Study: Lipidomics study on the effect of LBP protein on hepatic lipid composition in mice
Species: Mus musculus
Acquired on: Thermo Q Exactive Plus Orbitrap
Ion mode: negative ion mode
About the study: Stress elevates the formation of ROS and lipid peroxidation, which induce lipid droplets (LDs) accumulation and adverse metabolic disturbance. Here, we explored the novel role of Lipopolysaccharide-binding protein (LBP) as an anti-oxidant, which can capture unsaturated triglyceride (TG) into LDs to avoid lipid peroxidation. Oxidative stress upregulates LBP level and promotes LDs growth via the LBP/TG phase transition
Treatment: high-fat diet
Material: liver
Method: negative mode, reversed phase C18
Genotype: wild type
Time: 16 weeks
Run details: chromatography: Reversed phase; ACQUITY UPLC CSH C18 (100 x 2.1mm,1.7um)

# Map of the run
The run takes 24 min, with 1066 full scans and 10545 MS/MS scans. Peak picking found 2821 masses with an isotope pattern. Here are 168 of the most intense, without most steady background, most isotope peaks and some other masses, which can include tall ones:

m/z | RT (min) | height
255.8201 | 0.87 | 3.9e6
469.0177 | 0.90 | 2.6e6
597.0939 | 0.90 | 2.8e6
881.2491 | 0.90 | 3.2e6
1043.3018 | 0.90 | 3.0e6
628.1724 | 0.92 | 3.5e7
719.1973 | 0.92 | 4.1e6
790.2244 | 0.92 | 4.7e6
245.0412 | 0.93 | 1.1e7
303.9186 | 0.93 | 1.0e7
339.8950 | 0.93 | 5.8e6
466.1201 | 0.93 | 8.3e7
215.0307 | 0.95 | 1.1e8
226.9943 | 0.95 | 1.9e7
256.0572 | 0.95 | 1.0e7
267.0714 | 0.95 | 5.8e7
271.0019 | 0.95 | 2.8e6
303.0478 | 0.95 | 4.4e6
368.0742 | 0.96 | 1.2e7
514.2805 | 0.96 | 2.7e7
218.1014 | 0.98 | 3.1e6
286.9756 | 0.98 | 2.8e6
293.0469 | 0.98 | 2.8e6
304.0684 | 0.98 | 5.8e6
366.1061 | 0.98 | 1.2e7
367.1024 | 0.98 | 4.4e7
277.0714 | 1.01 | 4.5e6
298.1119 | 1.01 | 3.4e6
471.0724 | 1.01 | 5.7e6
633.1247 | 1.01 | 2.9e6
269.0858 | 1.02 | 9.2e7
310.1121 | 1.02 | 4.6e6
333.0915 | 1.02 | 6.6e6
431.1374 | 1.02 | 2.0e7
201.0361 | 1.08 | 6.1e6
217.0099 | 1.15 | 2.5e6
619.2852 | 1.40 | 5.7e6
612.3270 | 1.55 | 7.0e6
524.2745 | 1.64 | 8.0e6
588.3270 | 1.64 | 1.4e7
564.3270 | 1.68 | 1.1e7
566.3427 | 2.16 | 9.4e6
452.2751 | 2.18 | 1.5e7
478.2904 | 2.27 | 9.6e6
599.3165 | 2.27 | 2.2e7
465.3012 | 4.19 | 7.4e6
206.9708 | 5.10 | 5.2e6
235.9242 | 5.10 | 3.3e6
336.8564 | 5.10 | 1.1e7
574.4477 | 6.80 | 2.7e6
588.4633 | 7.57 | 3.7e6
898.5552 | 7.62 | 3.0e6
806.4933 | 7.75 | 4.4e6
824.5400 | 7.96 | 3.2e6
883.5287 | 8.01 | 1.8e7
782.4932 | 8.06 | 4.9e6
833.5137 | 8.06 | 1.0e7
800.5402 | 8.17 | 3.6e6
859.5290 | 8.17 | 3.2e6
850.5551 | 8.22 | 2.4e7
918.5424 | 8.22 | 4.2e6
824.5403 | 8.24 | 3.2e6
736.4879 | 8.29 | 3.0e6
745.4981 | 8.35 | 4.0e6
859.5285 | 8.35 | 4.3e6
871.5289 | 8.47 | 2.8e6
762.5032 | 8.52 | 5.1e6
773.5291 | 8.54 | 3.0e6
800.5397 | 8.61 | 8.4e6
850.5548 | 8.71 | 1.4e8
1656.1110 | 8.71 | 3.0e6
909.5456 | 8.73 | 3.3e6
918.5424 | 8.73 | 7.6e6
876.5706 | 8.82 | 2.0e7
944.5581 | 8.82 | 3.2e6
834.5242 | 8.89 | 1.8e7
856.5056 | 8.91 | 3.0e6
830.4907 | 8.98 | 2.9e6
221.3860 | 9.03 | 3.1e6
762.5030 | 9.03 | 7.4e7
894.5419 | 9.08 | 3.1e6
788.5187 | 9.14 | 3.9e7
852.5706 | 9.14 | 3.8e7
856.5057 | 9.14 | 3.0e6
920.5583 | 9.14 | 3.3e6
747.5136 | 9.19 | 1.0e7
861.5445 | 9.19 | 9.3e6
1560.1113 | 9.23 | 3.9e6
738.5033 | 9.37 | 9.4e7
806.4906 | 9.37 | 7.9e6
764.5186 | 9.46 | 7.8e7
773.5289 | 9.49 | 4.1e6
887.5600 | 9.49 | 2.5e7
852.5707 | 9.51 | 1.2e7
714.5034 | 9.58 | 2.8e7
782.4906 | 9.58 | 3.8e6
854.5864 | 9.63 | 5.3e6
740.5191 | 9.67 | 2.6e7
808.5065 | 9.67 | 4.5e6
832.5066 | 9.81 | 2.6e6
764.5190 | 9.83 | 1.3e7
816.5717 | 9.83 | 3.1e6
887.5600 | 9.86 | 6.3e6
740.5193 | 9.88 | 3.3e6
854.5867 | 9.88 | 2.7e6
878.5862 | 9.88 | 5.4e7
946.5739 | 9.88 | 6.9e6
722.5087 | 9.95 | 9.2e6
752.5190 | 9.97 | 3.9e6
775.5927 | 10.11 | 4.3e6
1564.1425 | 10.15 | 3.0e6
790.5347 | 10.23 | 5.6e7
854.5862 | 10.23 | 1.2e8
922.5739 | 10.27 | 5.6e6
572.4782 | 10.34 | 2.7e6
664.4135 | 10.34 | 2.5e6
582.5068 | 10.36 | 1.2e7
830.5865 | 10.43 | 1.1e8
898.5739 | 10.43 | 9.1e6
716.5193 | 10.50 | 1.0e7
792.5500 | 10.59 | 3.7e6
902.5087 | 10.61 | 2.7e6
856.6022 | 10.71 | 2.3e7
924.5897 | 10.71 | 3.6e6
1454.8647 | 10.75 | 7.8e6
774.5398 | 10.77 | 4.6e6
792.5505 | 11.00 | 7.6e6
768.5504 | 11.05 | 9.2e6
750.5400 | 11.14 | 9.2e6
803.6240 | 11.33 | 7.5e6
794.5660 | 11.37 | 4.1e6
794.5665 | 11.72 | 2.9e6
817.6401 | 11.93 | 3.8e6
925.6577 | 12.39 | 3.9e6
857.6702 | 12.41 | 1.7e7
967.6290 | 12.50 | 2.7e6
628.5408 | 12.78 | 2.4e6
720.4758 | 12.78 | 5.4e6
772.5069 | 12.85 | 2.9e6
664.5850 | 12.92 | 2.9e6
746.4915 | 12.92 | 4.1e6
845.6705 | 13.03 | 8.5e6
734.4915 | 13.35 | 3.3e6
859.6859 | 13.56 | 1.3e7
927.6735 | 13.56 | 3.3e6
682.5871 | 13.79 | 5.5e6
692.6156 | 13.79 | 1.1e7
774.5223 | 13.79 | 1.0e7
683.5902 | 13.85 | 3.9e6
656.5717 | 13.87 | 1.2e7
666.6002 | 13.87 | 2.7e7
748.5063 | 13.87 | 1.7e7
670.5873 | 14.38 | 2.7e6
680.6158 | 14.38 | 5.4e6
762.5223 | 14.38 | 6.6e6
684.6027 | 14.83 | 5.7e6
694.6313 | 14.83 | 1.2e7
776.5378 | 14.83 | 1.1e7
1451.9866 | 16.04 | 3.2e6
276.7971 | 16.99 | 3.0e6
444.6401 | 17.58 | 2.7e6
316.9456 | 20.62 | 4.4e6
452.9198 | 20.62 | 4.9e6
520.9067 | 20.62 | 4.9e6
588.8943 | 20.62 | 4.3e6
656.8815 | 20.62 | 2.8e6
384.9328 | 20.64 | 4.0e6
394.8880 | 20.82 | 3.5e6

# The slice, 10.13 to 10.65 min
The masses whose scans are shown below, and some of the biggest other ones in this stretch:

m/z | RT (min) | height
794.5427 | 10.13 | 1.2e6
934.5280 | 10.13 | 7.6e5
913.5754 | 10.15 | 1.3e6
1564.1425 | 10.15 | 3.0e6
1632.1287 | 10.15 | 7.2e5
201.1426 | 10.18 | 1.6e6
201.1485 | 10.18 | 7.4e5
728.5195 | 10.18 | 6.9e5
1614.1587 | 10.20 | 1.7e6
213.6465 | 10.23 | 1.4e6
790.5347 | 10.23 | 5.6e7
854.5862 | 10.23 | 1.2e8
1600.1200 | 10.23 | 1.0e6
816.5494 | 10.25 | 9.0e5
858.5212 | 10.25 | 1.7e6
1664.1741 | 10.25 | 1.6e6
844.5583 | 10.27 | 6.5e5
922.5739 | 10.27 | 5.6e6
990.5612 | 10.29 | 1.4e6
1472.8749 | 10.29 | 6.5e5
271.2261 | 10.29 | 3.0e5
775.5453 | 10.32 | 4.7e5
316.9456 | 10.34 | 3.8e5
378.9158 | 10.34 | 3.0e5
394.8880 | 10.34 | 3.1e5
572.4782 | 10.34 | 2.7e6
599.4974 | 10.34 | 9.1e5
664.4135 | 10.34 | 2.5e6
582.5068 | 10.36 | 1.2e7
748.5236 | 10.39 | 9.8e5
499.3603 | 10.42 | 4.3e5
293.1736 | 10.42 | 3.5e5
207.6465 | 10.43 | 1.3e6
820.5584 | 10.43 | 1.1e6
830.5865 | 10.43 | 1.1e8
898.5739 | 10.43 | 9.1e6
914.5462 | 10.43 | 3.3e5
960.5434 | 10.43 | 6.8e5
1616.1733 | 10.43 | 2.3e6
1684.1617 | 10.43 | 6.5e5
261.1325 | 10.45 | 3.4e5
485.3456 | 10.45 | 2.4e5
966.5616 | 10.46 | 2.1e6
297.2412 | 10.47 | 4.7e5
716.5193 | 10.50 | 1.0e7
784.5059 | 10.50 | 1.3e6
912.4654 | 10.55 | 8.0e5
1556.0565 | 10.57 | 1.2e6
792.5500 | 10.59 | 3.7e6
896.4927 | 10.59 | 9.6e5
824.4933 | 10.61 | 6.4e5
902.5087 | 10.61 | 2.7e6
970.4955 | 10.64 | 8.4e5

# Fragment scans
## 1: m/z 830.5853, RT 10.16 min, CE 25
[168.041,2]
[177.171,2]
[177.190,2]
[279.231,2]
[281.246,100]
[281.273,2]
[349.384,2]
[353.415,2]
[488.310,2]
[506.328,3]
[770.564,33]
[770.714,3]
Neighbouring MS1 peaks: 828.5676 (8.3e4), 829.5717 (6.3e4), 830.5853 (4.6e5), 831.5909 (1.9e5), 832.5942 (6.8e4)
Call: PC 18:1_18:1, C44H84NO8P, [M+HCOO]-; phosphatidylcholine by its class-specific fragments. Double-bond positions are not determined.
Assigned peaks: 281.246 C18H33O2- | 770.564 C43H81NO8P- (C2H4O2 lost)

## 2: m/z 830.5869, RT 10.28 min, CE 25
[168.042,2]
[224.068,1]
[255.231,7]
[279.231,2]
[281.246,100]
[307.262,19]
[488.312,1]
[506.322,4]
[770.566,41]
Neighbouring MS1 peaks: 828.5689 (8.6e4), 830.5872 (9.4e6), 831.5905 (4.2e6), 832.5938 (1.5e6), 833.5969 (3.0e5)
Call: Lipid: PC 18:1_18:1 (C44H84NO8P, [M+HCOO]-). Double-bond positions are not determined.
Assigned peaks: 255.231 C16H31O2- | 281.246 C18H33O2- | 307.262 C20H35O2- | 506.322 C25H49NO7P- | 770.566 C43H81NO8P- (C2H4O2 lost)

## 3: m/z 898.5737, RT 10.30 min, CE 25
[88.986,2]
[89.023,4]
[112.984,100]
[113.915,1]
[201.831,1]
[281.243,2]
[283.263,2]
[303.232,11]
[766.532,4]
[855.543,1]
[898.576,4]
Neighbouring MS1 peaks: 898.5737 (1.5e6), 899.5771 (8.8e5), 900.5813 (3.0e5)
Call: Comes out with scan 1, and together they fit one molecule, C44H84NO8P, as [M+HCOO]- there and [M+HCOO+HCOONa]- here. The ion is then C46H86NNaO12P-.
Assigned peaks: 112.984 C2H2NaO4- | 898.576 precursor

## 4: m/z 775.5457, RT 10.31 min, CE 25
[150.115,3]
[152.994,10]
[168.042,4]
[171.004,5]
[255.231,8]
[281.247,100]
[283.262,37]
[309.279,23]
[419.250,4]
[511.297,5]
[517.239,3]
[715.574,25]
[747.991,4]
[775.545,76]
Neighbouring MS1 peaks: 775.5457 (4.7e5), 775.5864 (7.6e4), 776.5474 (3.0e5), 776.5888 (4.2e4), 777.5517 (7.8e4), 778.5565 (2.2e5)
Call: Fragments are those of a phosphatidylglycerol (or its isomer BMP). Mass fits PG 18:0_18:1, C42H81O10P, as [M-H]-.
Assigned peaks: 152.994 C3H6O5P- | 171.004 C3H8O6P- | 255.231 C16H31O2- | 281.247 C18H33O2- | 283.262 C18H35O2- | 775.545 precursor

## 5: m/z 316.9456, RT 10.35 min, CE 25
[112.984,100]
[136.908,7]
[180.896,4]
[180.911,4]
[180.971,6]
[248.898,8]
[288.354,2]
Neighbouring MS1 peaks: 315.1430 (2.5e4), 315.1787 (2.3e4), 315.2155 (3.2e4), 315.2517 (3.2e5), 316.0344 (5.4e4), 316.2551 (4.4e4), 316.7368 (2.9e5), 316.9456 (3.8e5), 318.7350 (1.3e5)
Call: Likely inorganic or metal-containing ion. (p = 0.80)

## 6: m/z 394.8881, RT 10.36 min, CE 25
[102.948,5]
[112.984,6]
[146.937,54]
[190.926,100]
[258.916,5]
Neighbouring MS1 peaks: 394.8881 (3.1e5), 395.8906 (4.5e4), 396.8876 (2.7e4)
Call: Likely inorganic or metal-containing ion. (p = 0.80)

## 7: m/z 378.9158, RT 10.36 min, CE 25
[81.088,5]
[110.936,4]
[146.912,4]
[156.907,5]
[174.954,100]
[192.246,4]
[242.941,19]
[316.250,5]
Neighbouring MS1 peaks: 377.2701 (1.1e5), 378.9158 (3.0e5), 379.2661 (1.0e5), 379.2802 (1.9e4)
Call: Likely inorganic or metal-containing ion. (p = 0.65)

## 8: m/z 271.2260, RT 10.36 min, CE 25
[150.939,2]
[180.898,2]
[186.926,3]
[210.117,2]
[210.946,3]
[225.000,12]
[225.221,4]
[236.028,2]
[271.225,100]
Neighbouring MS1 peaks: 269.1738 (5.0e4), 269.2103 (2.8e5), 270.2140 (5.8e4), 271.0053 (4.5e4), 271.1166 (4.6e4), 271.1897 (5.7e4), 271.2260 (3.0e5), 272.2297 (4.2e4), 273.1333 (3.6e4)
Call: Ion formula C16H31O3-; adduct and structure open. A better scan would help confirm this.

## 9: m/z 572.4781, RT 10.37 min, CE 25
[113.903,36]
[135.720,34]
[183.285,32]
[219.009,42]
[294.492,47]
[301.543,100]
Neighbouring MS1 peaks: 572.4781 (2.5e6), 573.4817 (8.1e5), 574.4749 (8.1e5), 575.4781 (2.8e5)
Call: Best ion formula, uncertain: C34H67ClNO3-. This ion alone may not settle the call. Much of the strong signal is not assigned to this ion.

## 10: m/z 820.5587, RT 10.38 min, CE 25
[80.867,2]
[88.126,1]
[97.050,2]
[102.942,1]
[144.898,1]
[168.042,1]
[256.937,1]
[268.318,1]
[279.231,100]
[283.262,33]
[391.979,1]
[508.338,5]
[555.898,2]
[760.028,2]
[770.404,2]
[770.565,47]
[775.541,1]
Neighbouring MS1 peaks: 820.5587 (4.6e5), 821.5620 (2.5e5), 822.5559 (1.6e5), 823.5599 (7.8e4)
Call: This mass peaks at the same time as that of scan 1, and together they fit one molecule, C44H84NO8P, as [M+HCOO]- there and [M+Cl]- here. A weak lead: PC 36:2, C44H84NO8P, [M+Cl]-. (p = 0.66).
Assigned peaks: 279.231 C18H31O2- | 283.262 C18H35O2-

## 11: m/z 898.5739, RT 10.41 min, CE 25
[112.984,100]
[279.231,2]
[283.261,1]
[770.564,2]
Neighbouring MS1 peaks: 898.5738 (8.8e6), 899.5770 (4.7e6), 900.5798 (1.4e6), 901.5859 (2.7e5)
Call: This mass peaks at the same time as that of scan 1, and the two masses fit one molecule, C44H84NO8P, as [M+HCOO]- there and [M+HCOO+HCOONa]- here. That would make the ion C46H86NNaO12P-.
Assigned peaks: 112.984 C2H2NaO4-

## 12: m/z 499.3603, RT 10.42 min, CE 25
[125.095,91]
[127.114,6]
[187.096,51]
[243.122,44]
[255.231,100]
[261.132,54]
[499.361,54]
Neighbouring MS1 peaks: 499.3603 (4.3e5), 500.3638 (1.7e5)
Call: Ion formula C28H51O7-; adduct and structure open. (p = 1.00).
Assigned peaks: 125.095 C8H13O- | 187.096 C9H15O4- | 243.122 C12H19O5- | 255.231 C16H31O2- | 261.132 C12H21O6- | 499.361 precursor

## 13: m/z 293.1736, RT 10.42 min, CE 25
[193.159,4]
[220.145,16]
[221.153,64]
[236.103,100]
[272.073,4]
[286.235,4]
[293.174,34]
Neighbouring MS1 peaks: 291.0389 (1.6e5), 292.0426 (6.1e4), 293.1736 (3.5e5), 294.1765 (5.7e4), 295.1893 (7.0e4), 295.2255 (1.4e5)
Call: Likely formula C17H26O4 ([M-H]-, ion C17H25O4-). (p = 0.99).
Assigned peaks: 193.159 C13H21O- | 220.145 C14H20O2-• | 221.153 C14H21O2- (C3H4O2 lost) | 236.103 C13H16O4-• | 293.174 precursor
Candidates for C17H26O4 [M-H]-, with the chance of each: CC(C)(C)C1=CC(O)(CCC(=O)O)C=C(C(C)(C)C)C1=O 0.37 | CCOC(=O)C1=CC(O)(C(C)(C)C)C(=O)C(C(C)(C)C)=C1 0.04 | (3,5-ditert-butyl-4-hydroxyphenyl) 3-hydroxypropanoate, CC(C)(C)c1cc(OC(=O)CCO)cc(C(C)(C)C)c1O 0.04 | something else 0.55

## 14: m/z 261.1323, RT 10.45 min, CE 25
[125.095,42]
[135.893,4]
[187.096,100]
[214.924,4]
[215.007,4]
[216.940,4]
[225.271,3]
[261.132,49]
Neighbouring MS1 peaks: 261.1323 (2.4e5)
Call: Ion formula C12H21O6-; adduct and structure open. A better scan would help confirm this. (p = 0.94).
Assigned peaks: 187.096 C9H15O4- (C3H6O2 lost) | 261.132 precursor

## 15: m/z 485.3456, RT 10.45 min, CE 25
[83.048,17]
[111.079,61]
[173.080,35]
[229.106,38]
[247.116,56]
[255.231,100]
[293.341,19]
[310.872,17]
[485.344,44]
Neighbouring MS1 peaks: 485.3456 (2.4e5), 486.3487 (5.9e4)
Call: Ion formula C27H49O7-; adduct and structure open. (p = 0.99).
Assigned peaks: 173.080 C8H13O4- | 229.106 C11H17O5- | 255.231 C16H31O2- | 485.344 precursor

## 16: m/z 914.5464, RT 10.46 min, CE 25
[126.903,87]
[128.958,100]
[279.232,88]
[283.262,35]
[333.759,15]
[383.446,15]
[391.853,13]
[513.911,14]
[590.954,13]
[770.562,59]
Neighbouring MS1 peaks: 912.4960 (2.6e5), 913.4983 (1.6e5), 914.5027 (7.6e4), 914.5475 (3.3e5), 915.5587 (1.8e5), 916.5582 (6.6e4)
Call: Best ion formula, uncertain: C49H80F3NO9P-. This ion alone may not settle the call. Much of the strong signal is not assigned to this ion.

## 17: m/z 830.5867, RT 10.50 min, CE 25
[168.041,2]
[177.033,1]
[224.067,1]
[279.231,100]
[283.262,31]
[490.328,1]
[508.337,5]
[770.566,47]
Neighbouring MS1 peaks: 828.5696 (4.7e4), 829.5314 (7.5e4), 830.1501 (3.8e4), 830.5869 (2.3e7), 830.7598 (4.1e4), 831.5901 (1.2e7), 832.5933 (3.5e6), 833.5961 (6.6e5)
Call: The fragments point to phosphatidylcholine: PC 18:0_18:2, C44H84NO8P, [M+HCOO]-. Double-bond positions are not determined.
Assigned peaks: 279.231 C18H31O2- | 283.262 C18H35O2- | 508.337 C25H51NO7P- | 770.566 C43H81NO8P- (C2H4O2 lost)

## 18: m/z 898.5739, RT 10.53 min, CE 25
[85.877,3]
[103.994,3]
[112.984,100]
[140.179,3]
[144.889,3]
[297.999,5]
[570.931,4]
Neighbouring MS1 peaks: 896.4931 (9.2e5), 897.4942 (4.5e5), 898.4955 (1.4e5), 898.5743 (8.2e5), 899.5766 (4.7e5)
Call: This mass peaks at the same time as that of scan 1, and the two masses fit one molecule, C44H84NO8P, as [M+HCOO]- there and [M+HCOO+HCOONa]- here. Going by this scan only: Best ion formula, uncertain: C48H85NO12P-. A better scan would help confirm this. Much of the strong signal is not assigned to this ion.

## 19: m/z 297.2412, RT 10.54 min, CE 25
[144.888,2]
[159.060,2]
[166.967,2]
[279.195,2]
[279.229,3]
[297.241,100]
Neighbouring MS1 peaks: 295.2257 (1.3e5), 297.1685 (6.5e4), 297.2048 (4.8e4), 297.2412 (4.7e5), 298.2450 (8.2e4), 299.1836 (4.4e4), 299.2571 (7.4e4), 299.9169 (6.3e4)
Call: Ion formula C18H33O3-; adduct and structure open. A better scan would help confirm this.

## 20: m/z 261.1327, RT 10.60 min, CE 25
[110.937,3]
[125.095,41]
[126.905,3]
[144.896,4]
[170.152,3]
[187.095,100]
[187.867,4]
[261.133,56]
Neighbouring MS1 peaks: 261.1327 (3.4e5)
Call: Best ion formula, uncertain: C12H21O6-. (p = 0.74).
Assigned peaks: 125.095 C8H13O- | 187.095 C9H15O4- (C3H6O2 lost) | 261.133 precursor

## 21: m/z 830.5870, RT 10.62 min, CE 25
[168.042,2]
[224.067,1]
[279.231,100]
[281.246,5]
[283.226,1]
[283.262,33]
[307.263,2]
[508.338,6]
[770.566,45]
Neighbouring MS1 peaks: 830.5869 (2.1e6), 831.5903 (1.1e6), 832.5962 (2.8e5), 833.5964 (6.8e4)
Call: phosphatidylcholine; PC 18:0_18:2; C44H84NO8P; [M+HCOO]-.
Assigned peaks: 279.231 C18H31O2- | 281.246 C18H33O2- | 283.262 C18H35O2- | 508.338 C25H51NO7P- | 770.566 C43H81NO8P- (C2H4O2 lost)

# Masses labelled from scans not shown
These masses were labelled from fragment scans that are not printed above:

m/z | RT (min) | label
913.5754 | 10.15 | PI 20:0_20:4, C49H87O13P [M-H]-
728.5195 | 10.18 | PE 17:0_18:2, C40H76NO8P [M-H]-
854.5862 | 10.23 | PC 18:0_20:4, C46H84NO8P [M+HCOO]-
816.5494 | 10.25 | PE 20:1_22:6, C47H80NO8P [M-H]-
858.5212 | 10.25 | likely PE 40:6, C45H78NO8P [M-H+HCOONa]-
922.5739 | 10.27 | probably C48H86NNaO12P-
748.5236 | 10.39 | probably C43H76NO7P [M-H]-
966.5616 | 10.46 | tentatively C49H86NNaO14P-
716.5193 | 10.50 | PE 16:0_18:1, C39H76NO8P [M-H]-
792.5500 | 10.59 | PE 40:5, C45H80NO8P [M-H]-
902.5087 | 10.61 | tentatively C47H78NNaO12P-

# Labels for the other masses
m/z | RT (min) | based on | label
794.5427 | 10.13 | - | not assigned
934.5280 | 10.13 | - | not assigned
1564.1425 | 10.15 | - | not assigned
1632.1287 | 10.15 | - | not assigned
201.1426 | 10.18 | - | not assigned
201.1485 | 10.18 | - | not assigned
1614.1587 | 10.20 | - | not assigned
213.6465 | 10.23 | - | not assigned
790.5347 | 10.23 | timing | probably [M-H]- of the molecule that gives 858.5212 (likely PE 40:6)
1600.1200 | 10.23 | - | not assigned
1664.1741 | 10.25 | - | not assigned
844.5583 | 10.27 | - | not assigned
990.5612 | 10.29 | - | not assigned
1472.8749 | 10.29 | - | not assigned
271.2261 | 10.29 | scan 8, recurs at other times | probably C16H31O3- (perhaps background, or a peak's tail)
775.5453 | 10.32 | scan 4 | PG 18:0_18:1 or its isomer BMP, C42H81O10P [M-H]-
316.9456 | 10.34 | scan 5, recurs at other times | probably an inorganic or metal-containing ion (perhaps background, or a peak's tail)
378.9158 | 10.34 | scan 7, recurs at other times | probably an inorganic or metal-containing ion (perhaps background, or a peak's tail)
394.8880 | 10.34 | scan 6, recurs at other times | probably an inorganic or metal-containing ion (perhaps background, or a peak's tail)
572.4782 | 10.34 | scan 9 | tentatively C34H67ClNO3- (the spectrum may be mixed), which with 582.5068 and 599.4974 fits [M+Cl]- of C34H67NO3
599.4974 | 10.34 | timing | probably [M+NO3]- of the molecule that gives 572.4782 (tentatively C34H67NO3)
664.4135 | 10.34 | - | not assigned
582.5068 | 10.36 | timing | probably [M+HCOO]- of the molecule that gives 572.4782 (tentatively C34H67NO3)
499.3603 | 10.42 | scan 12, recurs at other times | C28H51O7- (perhaps background, or a peak's tail)
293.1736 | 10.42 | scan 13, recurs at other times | probably C17H26O4 [M-H]- (perhaps background, or a peak's tail)
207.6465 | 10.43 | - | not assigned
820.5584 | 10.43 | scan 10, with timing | probably [M+Cl]- of the molecule that gives 830.5865 (PC 18:1_18:1)
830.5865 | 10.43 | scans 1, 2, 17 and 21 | PC 18:1_18:1, C44H84NO8P [M+HCOO]-
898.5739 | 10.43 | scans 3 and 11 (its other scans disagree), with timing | probably [M+HCOO+HCOONa]- of the molecule that gives 830.5865 (PC 18:1_18:1)
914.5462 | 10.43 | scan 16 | tentatively C49H80F3NO9P- (the spectrum may be mixed)
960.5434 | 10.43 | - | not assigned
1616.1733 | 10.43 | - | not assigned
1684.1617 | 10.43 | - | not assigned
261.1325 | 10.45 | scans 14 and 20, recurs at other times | probably C12H21O6- (perhaps background, or a peak's tail)
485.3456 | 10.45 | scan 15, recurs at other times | C27H49O7- (perhaps background, or a peak's tail)
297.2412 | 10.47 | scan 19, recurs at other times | probably C18H33O3- (perhaps background, or a peak's tail)
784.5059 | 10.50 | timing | probably [M-H+HCOONa]- of the molecule that gives 716.5193 (PE 16:0_18:1)
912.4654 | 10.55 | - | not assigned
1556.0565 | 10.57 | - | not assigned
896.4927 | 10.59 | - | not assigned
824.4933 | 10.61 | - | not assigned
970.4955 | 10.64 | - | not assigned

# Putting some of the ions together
- At 10.25 min, 2 masses probably come from one molecule, likely PE 40:6 (C45H78NO8P): 858.5212 [M-H+HCOONa]- and 790.5347 [M-H]-.
- At 10.34 min, 3 masses probably come from one molecule, C34H67NO3: 572.4782 [M+Cl]-, 582.5068 [M+HCOO]- and 599.4974 [M+NO3]-.
- At 10.43 min, 3 masses probably come from one molecule, PC 18:1_18:1 (C44H84NO8P): 830.5865 [M+HCOO]-, 820.5584 [M+Cl]- and 898.5739 [M+HCOO+HCOONa]-.
- At 10.50 min, 2 masses probably come from one molecule, PE 16:0_18:1 (C39H76NO8P): 716.5193 [M-H]- and 784.5059 [M-H+HCOONa]-.